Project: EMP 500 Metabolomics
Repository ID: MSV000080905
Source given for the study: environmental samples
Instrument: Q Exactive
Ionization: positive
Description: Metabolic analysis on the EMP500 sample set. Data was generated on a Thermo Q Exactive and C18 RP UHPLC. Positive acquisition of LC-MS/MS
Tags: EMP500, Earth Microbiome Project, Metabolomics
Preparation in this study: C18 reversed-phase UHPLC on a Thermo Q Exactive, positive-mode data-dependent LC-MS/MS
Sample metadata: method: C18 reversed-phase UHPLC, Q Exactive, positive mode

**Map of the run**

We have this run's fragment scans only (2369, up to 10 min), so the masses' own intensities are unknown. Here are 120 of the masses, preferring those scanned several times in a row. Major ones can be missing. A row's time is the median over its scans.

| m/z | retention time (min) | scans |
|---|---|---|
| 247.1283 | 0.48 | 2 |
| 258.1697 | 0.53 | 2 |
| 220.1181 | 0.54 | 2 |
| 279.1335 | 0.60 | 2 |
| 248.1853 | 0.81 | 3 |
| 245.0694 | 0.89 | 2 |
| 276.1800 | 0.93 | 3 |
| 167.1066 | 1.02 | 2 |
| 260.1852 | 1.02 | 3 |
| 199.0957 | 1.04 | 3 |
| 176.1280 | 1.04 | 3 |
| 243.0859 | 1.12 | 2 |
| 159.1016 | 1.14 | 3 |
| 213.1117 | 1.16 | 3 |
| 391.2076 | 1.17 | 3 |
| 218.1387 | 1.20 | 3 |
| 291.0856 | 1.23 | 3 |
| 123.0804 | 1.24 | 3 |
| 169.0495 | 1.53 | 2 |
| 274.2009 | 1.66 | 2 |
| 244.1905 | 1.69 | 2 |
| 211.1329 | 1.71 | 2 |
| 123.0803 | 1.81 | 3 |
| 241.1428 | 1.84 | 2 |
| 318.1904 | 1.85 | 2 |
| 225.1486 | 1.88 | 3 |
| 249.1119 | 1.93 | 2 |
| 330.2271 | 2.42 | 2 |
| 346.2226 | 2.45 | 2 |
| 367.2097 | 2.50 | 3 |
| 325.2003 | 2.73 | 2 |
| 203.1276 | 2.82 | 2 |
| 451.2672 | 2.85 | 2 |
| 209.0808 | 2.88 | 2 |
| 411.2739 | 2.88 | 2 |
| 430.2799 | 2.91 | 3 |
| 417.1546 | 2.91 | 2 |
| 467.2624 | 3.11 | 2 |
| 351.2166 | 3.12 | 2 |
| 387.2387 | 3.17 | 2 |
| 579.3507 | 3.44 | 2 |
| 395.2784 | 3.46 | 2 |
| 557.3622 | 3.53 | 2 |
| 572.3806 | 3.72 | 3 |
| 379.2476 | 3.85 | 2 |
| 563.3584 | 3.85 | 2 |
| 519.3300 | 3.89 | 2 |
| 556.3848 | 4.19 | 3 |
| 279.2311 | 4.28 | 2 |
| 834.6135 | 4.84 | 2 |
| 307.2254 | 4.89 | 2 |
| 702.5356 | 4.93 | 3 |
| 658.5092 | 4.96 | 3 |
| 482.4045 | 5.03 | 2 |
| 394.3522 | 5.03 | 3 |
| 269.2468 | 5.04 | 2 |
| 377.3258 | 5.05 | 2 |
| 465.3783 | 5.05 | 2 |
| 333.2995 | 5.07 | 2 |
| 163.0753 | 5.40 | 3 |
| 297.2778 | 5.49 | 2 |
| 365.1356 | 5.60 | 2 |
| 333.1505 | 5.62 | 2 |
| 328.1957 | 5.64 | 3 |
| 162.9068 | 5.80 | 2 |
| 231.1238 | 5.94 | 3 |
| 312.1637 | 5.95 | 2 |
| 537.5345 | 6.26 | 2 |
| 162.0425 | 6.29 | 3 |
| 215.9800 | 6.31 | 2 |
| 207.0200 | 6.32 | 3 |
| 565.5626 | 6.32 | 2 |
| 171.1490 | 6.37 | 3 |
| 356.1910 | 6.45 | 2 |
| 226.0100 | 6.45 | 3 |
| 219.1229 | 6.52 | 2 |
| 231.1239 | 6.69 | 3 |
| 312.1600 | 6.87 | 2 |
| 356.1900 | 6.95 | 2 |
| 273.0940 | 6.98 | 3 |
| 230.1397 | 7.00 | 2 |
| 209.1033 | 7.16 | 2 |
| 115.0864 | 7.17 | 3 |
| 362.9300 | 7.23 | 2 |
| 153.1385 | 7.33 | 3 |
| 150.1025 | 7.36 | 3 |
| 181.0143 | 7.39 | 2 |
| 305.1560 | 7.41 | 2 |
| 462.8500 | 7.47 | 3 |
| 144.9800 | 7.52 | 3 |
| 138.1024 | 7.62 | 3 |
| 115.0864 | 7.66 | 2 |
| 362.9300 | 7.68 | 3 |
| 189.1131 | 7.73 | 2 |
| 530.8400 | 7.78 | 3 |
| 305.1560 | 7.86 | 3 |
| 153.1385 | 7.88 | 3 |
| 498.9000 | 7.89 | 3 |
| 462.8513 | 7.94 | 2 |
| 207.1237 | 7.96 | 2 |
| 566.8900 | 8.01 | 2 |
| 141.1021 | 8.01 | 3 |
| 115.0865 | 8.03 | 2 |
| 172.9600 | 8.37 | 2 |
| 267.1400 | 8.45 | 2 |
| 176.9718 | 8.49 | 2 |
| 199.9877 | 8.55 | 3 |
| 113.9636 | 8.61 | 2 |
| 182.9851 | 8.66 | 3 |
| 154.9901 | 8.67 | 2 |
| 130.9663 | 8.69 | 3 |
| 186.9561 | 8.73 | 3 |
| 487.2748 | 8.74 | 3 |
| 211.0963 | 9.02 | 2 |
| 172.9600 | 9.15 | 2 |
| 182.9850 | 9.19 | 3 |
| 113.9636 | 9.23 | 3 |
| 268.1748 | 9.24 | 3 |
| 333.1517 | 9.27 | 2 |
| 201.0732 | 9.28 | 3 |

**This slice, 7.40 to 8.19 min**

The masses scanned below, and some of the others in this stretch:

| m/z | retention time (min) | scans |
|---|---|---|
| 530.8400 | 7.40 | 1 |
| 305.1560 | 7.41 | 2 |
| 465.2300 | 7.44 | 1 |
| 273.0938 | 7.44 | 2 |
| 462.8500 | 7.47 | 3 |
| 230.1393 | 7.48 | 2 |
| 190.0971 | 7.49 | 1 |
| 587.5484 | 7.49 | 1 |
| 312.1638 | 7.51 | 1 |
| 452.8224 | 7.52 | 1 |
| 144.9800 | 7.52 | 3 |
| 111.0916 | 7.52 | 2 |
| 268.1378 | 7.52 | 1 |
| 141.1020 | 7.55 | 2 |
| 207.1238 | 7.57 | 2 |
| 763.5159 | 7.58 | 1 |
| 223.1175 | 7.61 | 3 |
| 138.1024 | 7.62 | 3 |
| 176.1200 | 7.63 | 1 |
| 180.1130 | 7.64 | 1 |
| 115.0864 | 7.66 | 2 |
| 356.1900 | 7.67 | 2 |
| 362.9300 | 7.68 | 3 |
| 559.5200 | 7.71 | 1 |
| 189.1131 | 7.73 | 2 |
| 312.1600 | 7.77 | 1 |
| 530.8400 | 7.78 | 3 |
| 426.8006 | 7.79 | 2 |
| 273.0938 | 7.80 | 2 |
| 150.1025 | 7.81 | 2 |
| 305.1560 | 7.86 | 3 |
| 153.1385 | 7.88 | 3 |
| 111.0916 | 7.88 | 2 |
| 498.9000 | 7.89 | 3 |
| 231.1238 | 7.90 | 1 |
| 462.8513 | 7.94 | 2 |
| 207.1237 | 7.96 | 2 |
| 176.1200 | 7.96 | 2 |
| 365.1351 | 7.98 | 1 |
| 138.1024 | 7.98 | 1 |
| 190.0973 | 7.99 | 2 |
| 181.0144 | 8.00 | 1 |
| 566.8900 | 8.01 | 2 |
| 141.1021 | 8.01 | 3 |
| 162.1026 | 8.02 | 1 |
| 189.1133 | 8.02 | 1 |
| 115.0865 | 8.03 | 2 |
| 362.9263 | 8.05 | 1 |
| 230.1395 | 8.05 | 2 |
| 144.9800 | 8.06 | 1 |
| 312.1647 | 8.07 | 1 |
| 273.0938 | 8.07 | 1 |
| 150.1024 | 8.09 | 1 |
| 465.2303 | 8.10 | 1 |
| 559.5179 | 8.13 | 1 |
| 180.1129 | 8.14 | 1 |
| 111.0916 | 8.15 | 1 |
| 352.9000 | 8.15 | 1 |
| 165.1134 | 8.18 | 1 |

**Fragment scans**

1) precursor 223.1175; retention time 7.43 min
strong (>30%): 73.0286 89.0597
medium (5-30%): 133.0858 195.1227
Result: Tentatively 2-[2-[2-(2-hydroxyethoxy)ethoxy]ethoxy]ethyl formate, O=COCCOCCOCCOCCO (C9H18O6, [M+H]+).
Structure candidates for C9H18O6 [M+H]+, most likely first: 0.54 2-[2-[2-(2-hydroxyethoxy)ethoxy]ethoxy]ethyl formate, O=COCCOCCOCCOCCO | 0.46 other

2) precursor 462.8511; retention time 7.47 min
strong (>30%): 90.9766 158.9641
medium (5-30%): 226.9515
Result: Likely salt cluster ion: C4H8O10Cl2Na6K+.

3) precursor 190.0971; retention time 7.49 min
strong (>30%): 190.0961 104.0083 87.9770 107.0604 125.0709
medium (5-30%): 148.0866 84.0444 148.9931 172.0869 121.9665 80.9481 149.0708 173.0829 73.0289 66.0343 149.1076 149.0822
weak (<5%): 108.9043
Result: Precursor loses H2O to 172.0869, C2H2O to 148.0866. Tentative composition C10H12N3O+.

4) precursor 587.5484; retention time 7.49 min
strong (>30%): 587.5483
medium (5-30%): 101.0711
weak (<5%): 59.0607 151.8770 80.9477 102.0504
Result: Reads as inorganic or metal-containing ion. A better scan would help confirm this.

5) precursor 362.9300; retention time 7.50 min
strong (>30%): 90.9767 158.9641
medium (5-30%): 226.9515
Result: Reads as salt cluster ion.

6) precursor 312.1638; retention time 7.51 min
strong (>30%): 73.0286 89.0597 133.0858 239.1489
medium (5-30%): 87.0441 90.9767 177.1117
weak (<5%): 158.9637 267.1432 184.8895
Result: C12H26NO8+; most likely C12H22O8 as [M+NH4]+. No structure assigned.
Structure candidates for C12H22O8 [M+NH4]+, most likely first: 0.18 O=COCCOCCOCCOCCOCCOC=O (in silico) | 0.82 other

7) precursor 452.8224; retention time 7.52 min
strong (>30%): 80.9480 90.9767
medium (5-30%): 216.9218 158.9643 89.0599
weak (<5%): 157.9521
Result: Reads as inorganic or metal-containing ion.

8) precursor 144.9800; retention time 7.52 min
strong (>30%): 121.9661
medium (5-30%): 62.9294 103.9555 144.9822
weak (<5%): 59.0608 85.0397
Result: Reads as inorganic or metal-containing ion. A better scan would help confirm this.

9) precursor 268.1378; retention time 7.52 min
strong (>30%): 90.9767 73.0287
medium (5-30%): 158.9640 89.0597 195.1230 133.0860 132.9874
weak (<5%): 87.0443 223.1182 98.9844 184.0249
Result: By mass alone: 133.0860 C6H13O3+, 89.0597 C4H9O2+, 73.0287 C3H5O2+. Commonly read as 89.0597 (polyethylene glycol unit), though other structures fit.

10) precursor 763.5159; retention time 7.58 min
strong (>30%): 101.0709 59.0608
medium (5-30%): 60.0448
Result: By mass alone: 101.0709 C4H9N2O+, 60.0448 C2H6NO+, 59.0608 C2H7N2+.

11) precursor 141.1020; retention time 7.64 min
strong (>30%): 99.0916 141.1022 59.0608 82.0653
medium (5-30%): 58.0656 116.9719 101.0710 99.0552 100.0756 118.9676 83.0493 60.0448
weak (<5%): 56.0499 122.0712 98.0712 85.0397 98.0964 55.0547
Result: Precursor loses C2H2O to 99.0916, C3H6 to 99.0552. C7H13N2O+; most likely C7H12N2O as [M+H]+. No structure assigned.

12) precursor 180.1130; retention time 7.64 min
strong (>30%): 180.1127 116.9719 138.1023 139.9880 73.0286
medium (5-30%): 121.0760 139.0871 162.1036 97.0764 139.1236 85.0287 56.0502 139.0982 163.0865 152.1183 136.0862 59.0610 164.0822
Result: Precursor loses NH3 to 163.0865, H2O to 162.1036, C2H2O to 138.1023. C9H14N3O+; most likely C9H13N3O as [M+H]+. No structure assigned.

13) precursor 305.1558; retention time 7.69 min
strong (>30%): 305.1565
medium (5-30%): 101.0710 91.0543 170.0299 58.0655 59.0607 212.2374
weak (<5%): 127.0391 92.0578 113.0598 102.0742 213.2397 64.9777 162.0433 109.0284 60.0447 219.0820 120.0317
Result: Tentative composition C12H26NaO7+. This ion alone may not settle the call.

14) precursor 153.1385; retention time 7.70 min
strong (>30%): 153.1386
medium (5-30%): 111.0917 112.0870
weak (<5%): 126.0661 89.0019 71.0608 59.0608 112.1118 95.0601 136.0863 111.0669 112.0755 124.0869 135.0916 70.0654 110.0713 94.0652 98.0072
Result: Precursor loses C3H6 to 111.0917, C3H9N to 94.0652. Tentative composition C9H17N2+.

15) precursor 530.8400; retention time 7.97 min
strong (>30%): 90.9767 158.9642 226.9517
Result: Likely salt cluster ion: C5H9O12Cl2Na7K+.

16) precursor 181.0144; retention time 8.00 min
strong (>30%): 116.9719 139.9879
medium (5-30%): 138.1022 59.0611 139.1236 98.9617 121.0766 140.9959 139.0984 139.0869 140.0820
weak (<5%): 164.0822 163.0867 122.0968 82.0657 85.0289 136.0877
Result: Likely nickel adduct ion: NiC6H9N3+.

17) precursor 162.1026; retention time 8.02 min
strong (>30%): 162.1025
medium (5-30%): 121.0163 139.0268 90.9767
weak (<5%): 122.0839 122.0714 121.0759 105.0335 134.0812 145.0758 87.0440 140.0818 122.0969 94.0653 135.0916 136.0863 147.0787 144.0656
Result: Tentative composition C9H12N3+. This spectrum alone may not be enough to confirm it.

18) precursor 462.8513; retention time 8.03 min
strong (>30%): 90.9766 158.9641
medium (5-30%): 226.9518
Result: Likely salt cluster ion: C4H8O10Cl2Na6K+.

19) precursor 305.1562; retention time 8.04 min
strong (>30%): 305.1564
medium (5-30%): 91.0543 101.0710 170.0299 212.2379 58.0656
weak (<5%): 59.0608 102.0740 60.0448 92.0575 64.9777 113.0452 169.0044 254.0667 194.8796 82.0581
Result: Tentative composition C12H26NaO7+. This ion alone may not settle the call.

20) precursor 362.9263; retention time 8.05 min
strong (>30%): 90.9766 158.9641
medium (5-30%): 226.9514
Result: Reads as salt cluster ion.

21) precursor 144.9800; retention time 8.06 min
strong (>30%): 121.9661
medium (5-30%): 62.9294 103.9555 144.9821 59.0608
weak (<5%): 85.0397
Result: Reads as inorganic or metal-containing ion. A better scan would help confirm this.

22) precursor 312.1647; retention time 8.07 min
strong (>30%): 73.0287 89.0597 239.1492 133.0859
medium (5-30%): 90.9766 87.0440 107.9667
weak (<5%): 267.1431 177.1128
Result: C12H26NO8+; most likely C12H22O8 as [M+NH4]+. No structure assigned. Likely class: Carboxylic acids and derivatives.
Structure candidates for C12H22O8 [M+NH4]+, most likely first: 0.18 O=COCCOCCOCCOCCOCCOC=O (in silico) | 0.82 other

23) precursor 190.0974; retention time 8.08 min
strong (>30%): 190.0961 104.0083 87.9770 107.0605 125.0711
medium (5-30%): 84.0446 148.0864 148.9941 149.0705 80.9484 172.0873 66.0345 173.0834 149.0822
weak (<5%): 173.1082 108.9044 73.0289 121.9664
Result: Precursor loses H2O to 172.0873, C2H2O to 148.0864. Tentative composition C10H12N3O+.

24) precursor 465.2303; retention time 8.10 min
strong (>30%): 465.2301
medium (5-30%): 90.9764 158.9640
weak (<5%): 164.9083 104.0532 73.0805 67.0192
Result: Composition C19H38NaO11+; not identified further. This ion alone may not settle the call.

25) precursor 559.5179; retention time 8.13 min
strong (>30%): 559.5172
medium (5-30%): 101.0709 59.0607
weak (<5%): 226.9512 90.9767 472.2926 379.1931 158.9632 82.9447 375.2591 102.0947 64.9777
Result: Tentatively N-[2-(hexadecanoylamino)ethyl]hexadecanamide, CCCCCCCCCCCCCCCC(=O)NCCNC(=O)CCCCCCCCCCCCCCC or a related isomer (C34H68N2O2, [M+Na]+). This ion alone may not settle the call.

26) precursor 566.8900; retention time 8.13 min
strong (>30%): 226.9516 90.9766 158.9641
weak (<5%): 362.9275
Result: Reads as salt cluster ion.

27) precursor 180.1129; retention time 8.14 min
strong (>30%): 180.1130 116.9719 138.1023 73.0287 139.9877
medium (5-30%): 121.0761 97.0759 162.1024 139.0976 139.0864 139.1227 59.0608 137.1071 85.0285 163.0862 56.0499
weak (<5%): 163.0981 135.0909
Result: Precursor loses NH3 to 163.0862, H2O to 162.1024, C2H2O to 138.1023, HNCO to 137.1071. C9H14N3O+; most likely C9H13N3O as [M+H]+. No structure assigned.

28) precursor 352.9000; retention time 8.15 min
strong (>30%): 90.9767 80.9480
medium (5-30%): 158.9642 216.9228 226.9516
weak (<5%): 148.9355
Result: Reads as inorganic or metal-containing ion.

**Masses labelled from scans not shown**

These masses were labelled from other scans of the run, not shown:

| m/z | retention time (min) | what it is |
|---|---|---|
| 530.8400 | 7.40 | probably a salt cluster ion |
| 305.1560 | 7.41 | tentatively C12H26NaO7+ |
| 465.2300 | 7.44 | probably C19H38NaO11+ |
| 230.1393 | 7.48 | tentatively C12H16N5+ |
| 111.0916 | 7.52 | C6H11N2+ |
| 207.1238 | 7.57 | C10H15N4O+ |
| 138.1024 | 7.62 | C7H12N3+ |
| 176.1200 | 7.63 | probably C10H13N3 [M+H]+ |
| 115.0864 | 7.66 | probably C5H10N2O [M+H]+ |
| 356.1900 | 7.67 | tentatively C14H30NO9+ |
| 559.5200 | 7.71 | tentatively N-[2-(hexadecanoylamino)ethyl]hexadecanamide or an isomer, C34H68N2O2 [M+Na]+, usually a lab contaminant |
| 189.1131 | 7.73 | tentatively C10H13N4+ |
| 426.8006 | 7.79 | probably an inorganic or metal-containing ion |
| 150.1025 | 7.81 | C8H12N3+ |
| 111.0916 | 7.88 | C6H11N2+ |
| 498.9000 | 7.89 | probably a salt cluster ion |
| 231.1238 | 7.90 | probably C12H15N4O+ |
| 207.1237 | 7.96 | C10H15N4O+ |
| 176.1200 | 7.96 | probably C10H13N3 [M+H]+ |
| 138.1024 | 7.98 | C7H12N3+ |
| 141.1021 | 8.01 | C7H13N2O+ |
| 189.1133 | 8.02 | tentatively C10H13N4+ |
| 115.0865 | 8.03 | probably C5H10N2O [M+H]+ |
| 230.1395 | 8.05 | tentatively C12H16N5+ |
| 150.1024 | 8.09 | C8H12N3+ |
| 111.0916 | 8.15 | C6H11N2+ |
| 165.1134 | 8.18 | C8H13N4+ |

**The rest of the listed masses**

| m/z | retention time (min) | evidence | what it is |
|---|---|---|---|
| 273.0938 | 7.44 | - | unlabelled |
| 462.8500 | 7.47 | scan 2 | probably a salt cluster ion |
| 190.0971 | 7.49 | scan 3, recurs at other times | tentatively C10H12N3O+ (perhaps background, or a peak's tail) |
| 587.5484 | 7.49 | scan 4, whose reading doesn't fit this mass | unlabelled |
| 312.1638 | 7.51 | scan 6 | probably C12H22O8 [M+NH4]+ |
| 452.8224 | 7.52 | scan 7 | probably an inorganic or metal-containing ion |
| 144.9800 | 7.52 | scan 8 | probably an inorganic or metal-containing ion |
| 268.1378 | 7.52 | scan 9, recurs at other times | unlabelled (perhaps background, or a peak's tail) |
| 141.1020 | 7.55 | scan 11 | probably C7H12N2O [M+H]+ |
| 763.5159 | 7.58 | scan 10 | unlabelled |
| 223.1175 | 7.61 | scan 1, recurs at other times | tentatively 2-[2-[2-(2-hydroxyethoxy)ethoxy]ethoxy]ethyl formate, C9H18O6 [M+H]+, usually a lab contaminant (perhaps background, or a peak's tail) |
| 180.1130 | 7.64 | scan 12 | probably C9H13N3O [M+H]+ |
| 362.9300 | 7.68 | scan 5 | probably a salt cluster ion |
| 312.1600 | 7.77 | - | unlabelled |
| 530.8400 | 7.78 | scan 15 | probably a salt cluster ion |
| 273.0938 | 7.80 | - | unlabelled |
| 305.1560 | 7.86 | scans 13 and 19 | tentatively C12H26NaO7+ |
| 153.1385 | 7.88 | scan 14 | tentatively C9H17N2+ |
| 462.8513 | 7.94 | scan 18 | probably a salt cluster ion |
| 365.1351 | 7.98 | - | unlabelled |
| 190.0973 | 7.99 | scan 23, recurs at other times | tentatively C10H12N3O+ (perhaps background, or a peak's tail) |
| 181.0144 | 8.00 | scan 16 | probably a nickel adduct ion |
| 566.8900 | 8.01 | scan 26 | probably a salt cluster ion |
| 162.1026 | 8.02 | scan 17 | tentatively C9H12N3+ |
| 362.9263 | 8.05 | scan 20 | probably a salt cluster ion |
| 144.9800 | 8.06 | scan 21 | probably an inorganic or metal-containing ion |
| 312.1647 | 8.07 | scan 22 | probably C12H22O8 [M+NH4]+ |
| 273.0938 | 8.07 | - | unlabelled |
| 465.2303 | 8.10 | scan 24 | probably C19H38NaO11+ |
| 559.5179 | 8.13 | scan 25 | tentatively N-[2-(hexadecanoylamino)ethyl]hexadecanamide or an isomer, C34H68N2O2 [M+Na]+, usually a lab contaminant |
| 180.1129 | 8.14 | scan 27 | probably C9H13N3O [M+H]+ |
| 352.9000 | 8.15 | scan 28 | probably an inorganic or metal-containing ion |